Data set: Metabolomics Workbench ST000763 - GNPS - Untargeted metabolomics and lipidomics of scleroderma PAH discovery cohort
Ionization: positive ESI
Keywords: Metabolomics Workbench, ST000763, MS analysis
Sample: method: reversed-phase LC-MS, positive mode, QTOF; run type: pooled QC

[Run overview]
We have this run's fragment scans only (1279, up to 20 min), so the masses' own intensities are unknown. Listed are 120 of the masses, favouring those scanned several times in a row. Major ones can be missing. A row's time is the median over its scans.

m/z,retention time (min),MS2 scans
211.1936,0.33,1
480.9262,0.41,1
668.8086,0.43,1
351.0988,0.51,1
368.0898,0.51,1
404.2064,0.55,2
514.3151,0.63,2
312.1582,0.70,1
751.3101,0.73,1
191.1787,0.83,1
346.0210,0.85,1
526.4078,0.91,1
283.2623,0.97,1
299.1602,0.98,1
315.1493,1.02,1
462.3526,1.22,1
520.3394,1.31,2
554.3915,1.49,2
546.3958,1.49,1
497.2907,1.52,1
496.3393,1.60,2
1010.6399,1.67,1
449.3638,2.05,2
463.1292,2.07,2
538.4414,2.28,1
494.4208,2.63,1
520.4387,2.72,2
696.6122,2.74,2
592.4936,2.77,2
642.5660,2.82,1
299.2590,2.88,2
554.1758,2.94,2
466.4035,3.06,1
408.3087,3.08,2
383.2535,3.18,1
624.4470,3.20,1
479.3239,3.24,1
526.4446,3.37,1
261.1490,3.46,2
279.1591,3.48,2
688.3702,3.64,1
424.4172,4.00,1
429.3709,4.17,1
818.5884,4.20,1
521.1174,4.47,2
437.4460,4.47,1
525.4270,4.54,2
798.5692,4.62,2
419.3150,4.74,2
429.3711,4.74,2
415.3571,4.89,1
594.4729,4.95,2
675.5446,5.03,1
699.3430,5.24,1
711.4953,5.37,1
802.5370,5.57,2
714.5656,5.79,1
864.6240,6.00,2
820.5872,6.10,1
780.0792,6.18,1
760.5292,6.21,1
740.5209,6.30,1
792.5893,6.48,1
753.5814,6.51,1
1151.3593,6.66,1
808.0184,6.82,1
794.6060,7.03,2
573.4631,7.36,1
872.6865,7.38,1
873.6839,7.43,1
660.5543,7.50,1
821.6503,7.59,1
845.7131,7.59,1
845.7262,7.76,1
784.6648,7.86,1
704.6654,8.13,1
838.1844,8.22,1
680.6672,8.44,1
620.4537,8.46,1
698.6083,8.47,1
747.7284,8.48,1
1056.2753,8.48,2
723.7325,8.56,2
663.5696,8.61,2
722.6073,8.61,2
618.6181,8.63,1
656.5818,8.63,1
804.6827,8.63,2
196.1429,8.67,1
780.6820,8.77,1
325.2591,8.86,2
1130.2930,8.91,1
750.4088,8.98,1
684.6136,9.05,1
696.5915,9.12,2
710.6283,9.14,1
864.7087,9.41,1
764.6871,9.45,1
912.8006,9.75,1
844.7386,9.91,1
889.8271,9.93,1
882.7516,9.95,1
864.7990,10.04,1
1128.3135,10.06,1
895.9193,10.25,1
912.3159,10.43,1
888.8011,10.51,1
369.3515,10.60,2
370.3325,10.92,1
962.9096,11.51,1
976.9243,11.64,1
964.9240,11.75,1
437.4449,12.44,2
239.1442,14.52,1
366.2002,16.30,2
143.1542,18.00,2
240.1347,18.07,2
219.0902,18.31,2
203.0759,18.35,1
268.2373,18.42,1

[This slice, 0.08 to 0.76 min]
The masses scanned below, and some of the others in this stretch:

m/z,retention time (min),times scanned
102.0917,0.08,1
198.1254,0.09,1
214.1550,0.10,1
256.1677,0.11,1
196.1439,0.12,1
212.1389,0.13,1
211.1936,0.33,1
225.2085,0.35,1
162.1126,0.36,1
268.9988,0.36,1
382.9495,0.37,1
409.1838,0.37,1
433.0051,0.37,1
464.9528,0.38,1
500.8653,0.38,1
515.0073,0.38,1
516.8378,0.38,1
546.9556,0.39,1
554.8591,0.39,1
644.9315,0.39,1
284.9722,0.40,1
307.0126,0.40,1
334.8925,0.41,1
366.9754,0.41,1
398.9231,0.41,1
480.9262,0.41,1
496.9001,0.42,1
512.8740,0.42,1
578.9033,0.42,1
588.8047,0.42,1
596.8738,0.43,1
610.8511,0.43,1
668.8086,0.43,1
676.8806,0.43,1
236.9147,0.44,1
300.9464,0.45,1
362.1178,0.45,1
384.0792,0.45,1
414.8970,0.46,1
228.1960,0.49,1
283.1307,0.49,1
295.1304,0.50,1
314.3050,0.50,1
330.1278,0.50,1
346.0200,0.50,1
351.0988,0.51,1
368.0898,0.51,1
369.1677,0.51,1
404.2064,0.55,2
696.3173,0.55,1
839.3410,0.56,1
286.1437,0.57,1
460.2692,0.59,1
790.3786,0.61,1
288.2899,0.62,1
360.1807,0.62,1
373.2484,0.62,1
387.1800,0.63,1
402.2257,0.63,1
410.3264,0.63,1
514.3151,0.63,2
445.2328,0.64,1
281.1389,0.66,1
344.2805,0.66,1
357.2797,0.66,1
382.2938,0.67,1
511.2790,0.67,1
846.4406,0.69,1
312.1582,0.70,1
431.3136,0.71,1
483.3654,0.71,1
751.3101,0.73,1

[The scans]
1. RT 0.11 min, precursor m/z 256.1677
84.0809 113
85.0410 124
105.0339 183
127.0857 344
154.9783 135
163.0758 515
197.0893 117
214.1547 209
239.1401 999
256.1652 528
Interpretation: Small ions: 84.0809 C5H10N+.

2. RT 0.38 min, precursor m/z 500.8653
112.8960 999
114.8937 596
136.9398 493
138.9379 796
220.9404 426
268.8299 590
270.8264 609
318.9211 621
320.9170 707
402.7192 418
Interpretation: Reads as inorganic or metal-containing ion.

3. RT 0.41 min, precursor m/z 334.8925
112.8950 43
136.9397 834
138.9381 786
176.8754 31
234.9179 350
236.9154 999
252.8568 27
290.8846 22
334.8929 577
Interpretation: Reads as inorganic or metal-containing ion.

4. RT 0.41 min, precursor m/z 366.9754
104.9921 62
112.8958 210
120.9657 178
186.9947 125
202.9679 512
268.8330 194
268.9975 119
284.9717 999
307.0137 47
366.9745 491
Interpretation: Reads as inorganic or metal-containing ion.

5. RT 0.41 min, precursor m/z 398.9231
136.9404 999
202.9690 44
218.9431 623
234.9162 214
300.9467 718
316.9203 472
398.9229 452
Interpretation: Reads as inorganic or metal-containing ion.

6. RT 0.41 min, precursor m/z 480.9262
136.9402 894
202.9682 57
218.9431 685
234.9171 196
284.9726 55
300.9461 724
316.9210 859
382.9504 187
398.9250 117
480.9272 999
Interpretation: Reads as inorganic or metal-containing ion.

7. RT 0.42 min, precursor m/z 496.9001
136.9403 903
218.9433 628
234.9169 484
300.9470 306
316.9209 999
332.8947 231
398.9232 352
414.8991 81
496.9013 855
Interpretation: Reads as inorganic or metal-containing ion.

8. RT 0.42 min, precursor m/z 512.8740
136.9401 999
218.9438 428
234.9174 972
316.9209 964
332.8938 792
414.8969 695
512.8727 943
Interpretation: Reads as inorganic or metal-containing ion.

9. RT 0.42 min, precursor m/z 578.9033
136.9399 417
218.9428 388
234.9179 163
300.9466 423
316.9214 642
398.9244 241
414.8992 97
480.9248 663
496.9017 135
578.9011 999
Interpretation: Reads as inorganic or metal-containing ion.

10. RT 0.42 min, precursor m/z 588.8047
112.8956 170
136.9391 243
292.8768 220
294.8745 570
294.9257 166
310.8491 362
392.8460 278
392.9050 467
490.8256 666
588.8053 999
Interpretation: Reads as inorganic or metal-containing ion.

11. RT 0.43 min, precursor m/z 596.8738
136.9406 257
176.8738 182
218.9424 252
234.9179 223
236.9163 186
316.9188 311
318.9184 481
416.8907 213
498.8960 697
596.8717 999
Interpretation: Reads as inorganic or metal-containing ion.

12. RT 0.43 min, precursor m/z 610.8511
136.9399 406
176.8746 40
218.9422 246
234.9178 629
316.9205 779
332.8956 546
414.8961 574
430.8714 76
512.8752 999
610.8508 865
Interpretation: Reads as inorganic or metal-containing ion.

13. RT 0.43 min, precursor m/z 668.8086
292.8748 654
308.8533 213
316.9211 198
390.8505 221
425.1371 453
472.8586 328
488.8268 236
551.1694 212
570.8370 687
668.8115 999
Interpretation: Reads as inorganic or metal-containing ion. This scan alone may not settle the call.

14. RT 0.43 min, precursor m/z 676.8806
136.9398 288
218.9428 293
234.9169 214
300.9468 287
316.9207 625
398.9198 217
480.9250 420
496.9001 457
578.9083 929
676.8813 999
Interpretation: Reads as inorganic or metal-containing ion.

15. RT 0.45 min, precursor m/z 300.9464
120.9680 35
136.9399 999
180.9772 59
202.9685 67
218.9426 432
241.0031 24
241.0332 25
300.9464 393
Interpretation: Reads as inorganic or metal-containing ion.

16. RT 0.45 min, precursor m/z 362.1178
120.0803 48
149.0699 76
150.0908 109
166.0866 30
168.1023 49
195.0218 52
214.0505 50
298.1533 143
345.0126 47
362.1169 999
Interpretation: Best structure, with high confidence: Omeprazole sulfone, COc1ccc2nc(S(=O)(=O)Cc3ncc(C)c(OC)c3C)[nH]c2c1 (C17H19N3O4S, [M+H]+).
Fragment ions: 362.1169 precursor; 214.0505 C12H8NO3+; 195.0218 C8H7N2O2S+; 168.1023 C9H14NO2+; 166.0866 C9H12NO2+; 150.0908 C9H12NO+; 120.0803 C8H10N+
Ranked candidates for C17H19N3O4S [M+H]+: 92% Omeprazole sulfone, COc1ccc2nc(S(=O)(=O)Cc3ncc(C)c(OC)c3C)[nH]c2c1; 8% none of these

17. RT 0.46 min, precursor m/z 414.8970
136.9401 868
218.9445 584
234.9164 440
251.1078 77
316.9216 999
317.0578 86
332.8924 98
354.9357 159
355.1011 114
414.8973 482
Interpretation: Reads as inorganic or metal-containing ion.

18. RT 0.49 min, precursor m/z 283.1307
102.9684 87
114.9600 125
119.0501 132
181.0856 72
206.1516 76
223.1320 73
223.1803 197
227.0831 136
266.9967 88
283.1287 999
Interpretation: No confident match or formula.

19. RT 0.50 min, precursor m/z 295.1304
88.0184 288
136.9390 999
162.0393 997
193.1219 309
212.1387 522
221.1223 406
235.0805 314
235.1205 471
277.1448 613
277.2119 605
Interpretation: No confident match or formula.

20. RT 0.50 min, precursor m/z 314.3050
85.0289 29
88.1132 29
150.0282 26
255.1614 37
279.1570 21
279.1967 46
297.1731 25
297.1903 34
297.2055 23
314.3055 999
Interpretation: Small ions: 85.0289 C4H5O2+.

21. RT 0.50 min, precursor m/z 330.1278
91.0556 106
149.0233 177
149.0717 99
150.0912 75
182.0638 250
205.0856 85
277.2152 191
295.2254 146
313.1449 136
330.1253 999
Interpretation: No confident match or formula.

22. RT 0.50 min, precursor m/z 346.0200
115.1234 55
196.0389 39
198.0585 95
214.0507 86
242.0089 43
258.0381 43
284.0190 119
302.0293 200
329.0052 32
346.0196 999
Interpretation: Reads as metal adduct ion.

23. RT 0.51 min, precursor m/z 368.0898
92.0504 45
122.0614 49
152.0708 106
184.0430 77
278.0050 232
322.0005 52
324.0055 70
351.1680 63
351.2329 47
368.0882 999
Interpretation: Formula candidates: C16H19FN3O2S2+ 0.69. The first would be C16H18FN3O2S2 as [M+H]+. If C16H19FN3O2S2+: assigned product ions: 278.0050 C11H8N3O2S2+, 184.0430 C8H10NO2S+, 152.0708 C8H10NO2+, 122.0614 C4H9FNO2+.

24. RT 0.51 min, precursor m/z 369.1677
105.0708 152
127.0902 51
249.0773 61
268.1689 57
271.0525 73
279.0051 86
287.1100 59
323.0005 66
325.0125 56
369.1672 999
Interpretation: Small ions: 105.0708 C8H9+.

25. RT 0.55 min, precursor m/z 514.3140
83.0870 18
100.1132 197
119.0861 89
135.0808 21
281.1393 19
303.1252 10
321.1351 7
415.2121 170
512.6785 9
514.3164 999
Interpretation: Small ions: 135.0808 C9H11O+, 119.0861 C9H11+.

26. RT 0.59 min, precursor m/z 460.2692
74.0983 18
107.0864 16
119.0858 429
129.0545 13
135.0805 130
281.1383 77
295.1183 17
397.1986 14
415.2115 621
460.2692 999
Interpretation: Ion formula probably C26H38NO6+.
Fragment ions: 460.2692 precursor; 415.2115 C24H31O6+; 281.1383 C15H21O5+; 135.0805 C9H11O+; 119.0858 C9H11+

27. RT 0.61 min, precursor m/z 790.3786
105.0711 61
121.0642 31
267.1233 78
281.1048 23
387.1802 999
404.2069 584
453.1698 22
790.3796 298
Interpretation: C44H56NO12+; most likely C22H26O6 as [2M+NH4]+. No structure assigned. This ion alone may not settle the call.
Fragment ions: 790.3796 precursor; 404.2069 C22H30NO6+; 387.1802 C22H27O6+; 267.1233 C14H19O5+

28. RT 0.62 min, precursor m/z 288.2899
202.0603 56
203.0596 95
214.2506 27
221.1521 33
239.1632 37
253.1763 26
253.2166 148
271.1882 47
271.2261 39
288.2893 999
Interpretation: Not annotated.

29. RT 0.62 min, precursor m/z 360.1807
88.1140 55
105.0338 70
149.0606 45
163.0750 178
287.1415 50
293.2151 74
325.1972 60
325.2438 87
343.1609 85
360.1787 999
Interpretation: Ion formula probably C20H26NO5+.

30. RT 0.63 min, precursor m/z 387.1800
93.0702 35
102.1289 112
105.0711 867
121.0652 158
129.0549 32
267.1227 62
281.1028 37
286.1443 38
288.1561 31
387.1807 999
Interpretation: Appears at about the same time as scan 27, and together they fit one molecule, C22H26O6, as [2M+NH4]+ there and [M+H]+ here. That would make the ion C22H27O6+.

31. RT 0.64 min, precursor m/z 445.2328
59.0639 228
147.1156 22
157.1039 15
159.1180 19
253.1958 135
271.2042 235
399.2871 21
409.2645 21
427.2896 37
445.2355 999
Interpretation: Composition C24H33N2O6+; not identified further. This ion alone may not settle the call.

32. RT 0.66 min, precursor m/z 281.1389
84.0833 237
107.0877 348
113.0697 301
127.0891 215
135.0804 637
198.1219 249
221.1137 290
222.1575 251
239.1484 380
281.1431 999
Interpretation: Composition C15H21O5+; not identified further. This scan alone may not settle the call.

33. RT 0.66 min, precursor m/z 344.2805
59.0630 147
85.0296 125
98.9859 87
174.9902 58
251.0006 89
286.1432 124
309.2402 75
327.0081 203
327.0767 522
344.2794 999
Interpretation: Composition C19H38NO4+; not identified further.

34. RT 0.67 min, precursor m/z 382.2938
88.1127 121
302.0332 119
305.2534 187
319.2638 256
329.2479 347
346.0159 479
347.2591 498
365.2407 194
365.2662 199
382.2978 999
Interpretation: Ion formula probably C22H40NO4+.

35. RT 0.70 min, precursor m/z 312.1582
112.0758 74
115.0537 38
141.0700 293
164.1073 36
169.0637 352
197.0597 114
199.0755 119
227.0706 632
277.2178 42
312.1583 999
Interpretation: Likely Piperettine, O=C(C=CC=CC=Cc1ccc2c(c1)OCO2)N1CCCCC1 (C19H21NO3, [M+H]+).
Fragment ions: 312.1583 precursor; 227.0706 C14H11O3+; 199.0755 C13H11O2+; 197.0597 C13H9O2+; 164.1073 C10H14NO+; 141.0700 C11H9+; 115.0537 C9H7+; 112.0758 C6H10NO+
Ranked candidates for C19H21NO3 [M+H]+: 71% Piperettine, O=C(C=CC=CC=Cc1ccc2c(c1)OCO2)N1CCCCC1; 29% none of these

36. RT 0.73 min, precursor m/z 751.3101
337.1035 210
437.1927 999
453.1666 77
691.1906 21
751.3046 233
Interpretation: Not annotated.

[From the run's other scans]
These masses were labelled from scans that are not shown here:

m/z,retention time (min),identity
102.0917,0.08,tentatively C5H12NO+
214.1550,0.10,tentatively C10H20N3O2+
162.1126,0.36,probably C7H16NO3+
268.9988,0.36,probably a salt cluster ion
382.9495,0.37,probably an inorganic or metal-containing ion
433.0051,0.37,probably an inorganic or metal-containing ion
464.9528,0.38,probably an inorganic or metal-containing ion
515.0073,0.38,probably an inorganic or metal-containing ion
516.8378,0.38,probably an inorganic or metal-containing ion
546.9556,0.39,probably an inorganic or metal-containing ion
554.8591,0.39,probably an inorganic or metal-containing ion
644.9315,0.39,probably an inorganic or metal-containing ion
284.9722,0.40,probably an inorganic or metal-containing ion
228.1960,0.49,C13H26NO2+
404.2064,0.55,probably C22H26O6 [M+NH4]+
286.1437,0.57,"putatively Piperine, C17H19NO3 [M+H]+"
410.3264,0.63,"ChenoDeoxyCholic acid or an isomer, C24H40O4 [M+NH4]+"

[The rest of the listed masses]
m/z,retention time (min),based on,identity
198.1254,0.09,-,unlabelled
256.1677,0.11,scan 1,unlabelled
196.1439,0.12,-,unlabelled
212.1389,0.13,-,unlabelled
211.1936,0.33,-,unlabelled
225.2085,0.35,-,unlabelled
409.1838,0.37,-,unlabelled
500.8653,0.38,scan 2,probably an inorganic or metal-containing ion
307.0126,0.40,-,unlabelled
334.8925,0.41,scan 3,probably an inorganic or metal-containing ion
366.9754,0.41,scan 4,probably an inorganic or metal-containing ion
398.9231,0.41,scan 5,probably an inorganic or metal-containing ion
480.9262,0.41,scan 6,probably an inorganic or metal-containing ion
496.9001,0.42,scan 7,probably an inorganic or metal-containing ion
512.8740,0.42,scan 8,probably an inorganic or metal-containing ion
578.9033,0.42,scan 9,probably an inorganic or metal-containing ion
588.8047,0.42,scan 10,probably an inorganic or metal-containing ion
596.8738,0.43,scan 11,probably an inorganic or metal-containing ion
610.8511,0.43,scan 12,probably an inorganic or metal-containing ion
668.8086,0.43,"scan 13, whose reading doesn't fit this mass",unlabelled
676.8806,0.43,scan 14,probably an inorganic or metal-containing ion
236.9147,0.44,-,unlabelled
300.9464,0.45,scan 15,probably an inorganic or metal-containing ion
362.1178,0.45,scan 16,"Omeprazole sulfone, C17H19N3O4S [M+H]+"
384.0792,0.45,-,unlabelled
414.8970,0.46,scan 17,probably an inorganic or metal-containing ion
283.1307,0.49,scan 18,unlabelled
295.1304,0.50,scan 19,unlabelled
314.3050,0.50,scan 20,unlabelled
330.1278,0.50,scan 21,unlabelled
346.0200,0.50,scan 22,probably a metal adduct ion
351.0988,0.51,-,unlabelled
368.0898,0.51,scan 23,unlabelled
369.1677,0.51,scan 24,unlabelled
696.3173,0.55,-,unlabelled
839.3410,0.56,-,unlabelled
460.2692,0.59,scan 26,tentatively C26H38NO6+
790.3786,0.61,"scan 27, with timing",probably [2M+NH4]+ of the molecule that gives 404.2064 (C22H26O6)
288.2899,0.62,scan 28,unlabelled
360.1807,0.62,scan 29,tentatively C20H26NO5+
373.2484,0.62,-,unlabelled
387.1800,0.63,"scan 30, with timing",probably [M+H]+ of the molecule that gives 404.2064 (C22H26O6)
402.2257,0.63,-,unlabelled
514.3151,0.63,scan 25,unlabelled
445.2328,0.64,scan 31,probably C24H33N2O6+
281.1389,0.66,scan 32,probably C15H21O5+
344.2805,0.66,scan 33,probably C19H38NO4+
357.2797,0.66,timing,probably [M+H-2H2O]+ of the molecule that gives 410.3264 (ChenoDeoxyCholic acid or an isomer)
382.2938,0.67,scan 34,tentatively C22H40NO4+
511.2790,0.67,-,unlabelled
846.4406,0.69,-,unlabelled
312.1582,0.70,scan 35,"likely Piperettine, C19H21NO3 [M+H]+"
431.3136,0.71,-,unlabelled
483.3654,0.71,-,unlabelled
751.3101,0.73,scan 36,unlabelled

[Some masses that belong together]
- At 0.55 min, 3 masses probably come from one molecule, C22H26O6: 404.2064 [M+NH4]+, 387.1800 [M+H]+ and 790.3786 [2M+NH4]+.
- At 0.63 min, 2 masses probably come from one molecule, ChenoDeoxyCholic acid or an isomer (C24H40O4): 410.3264 [M+NH4]+ and 357.2797 [M+H-2H2O]+.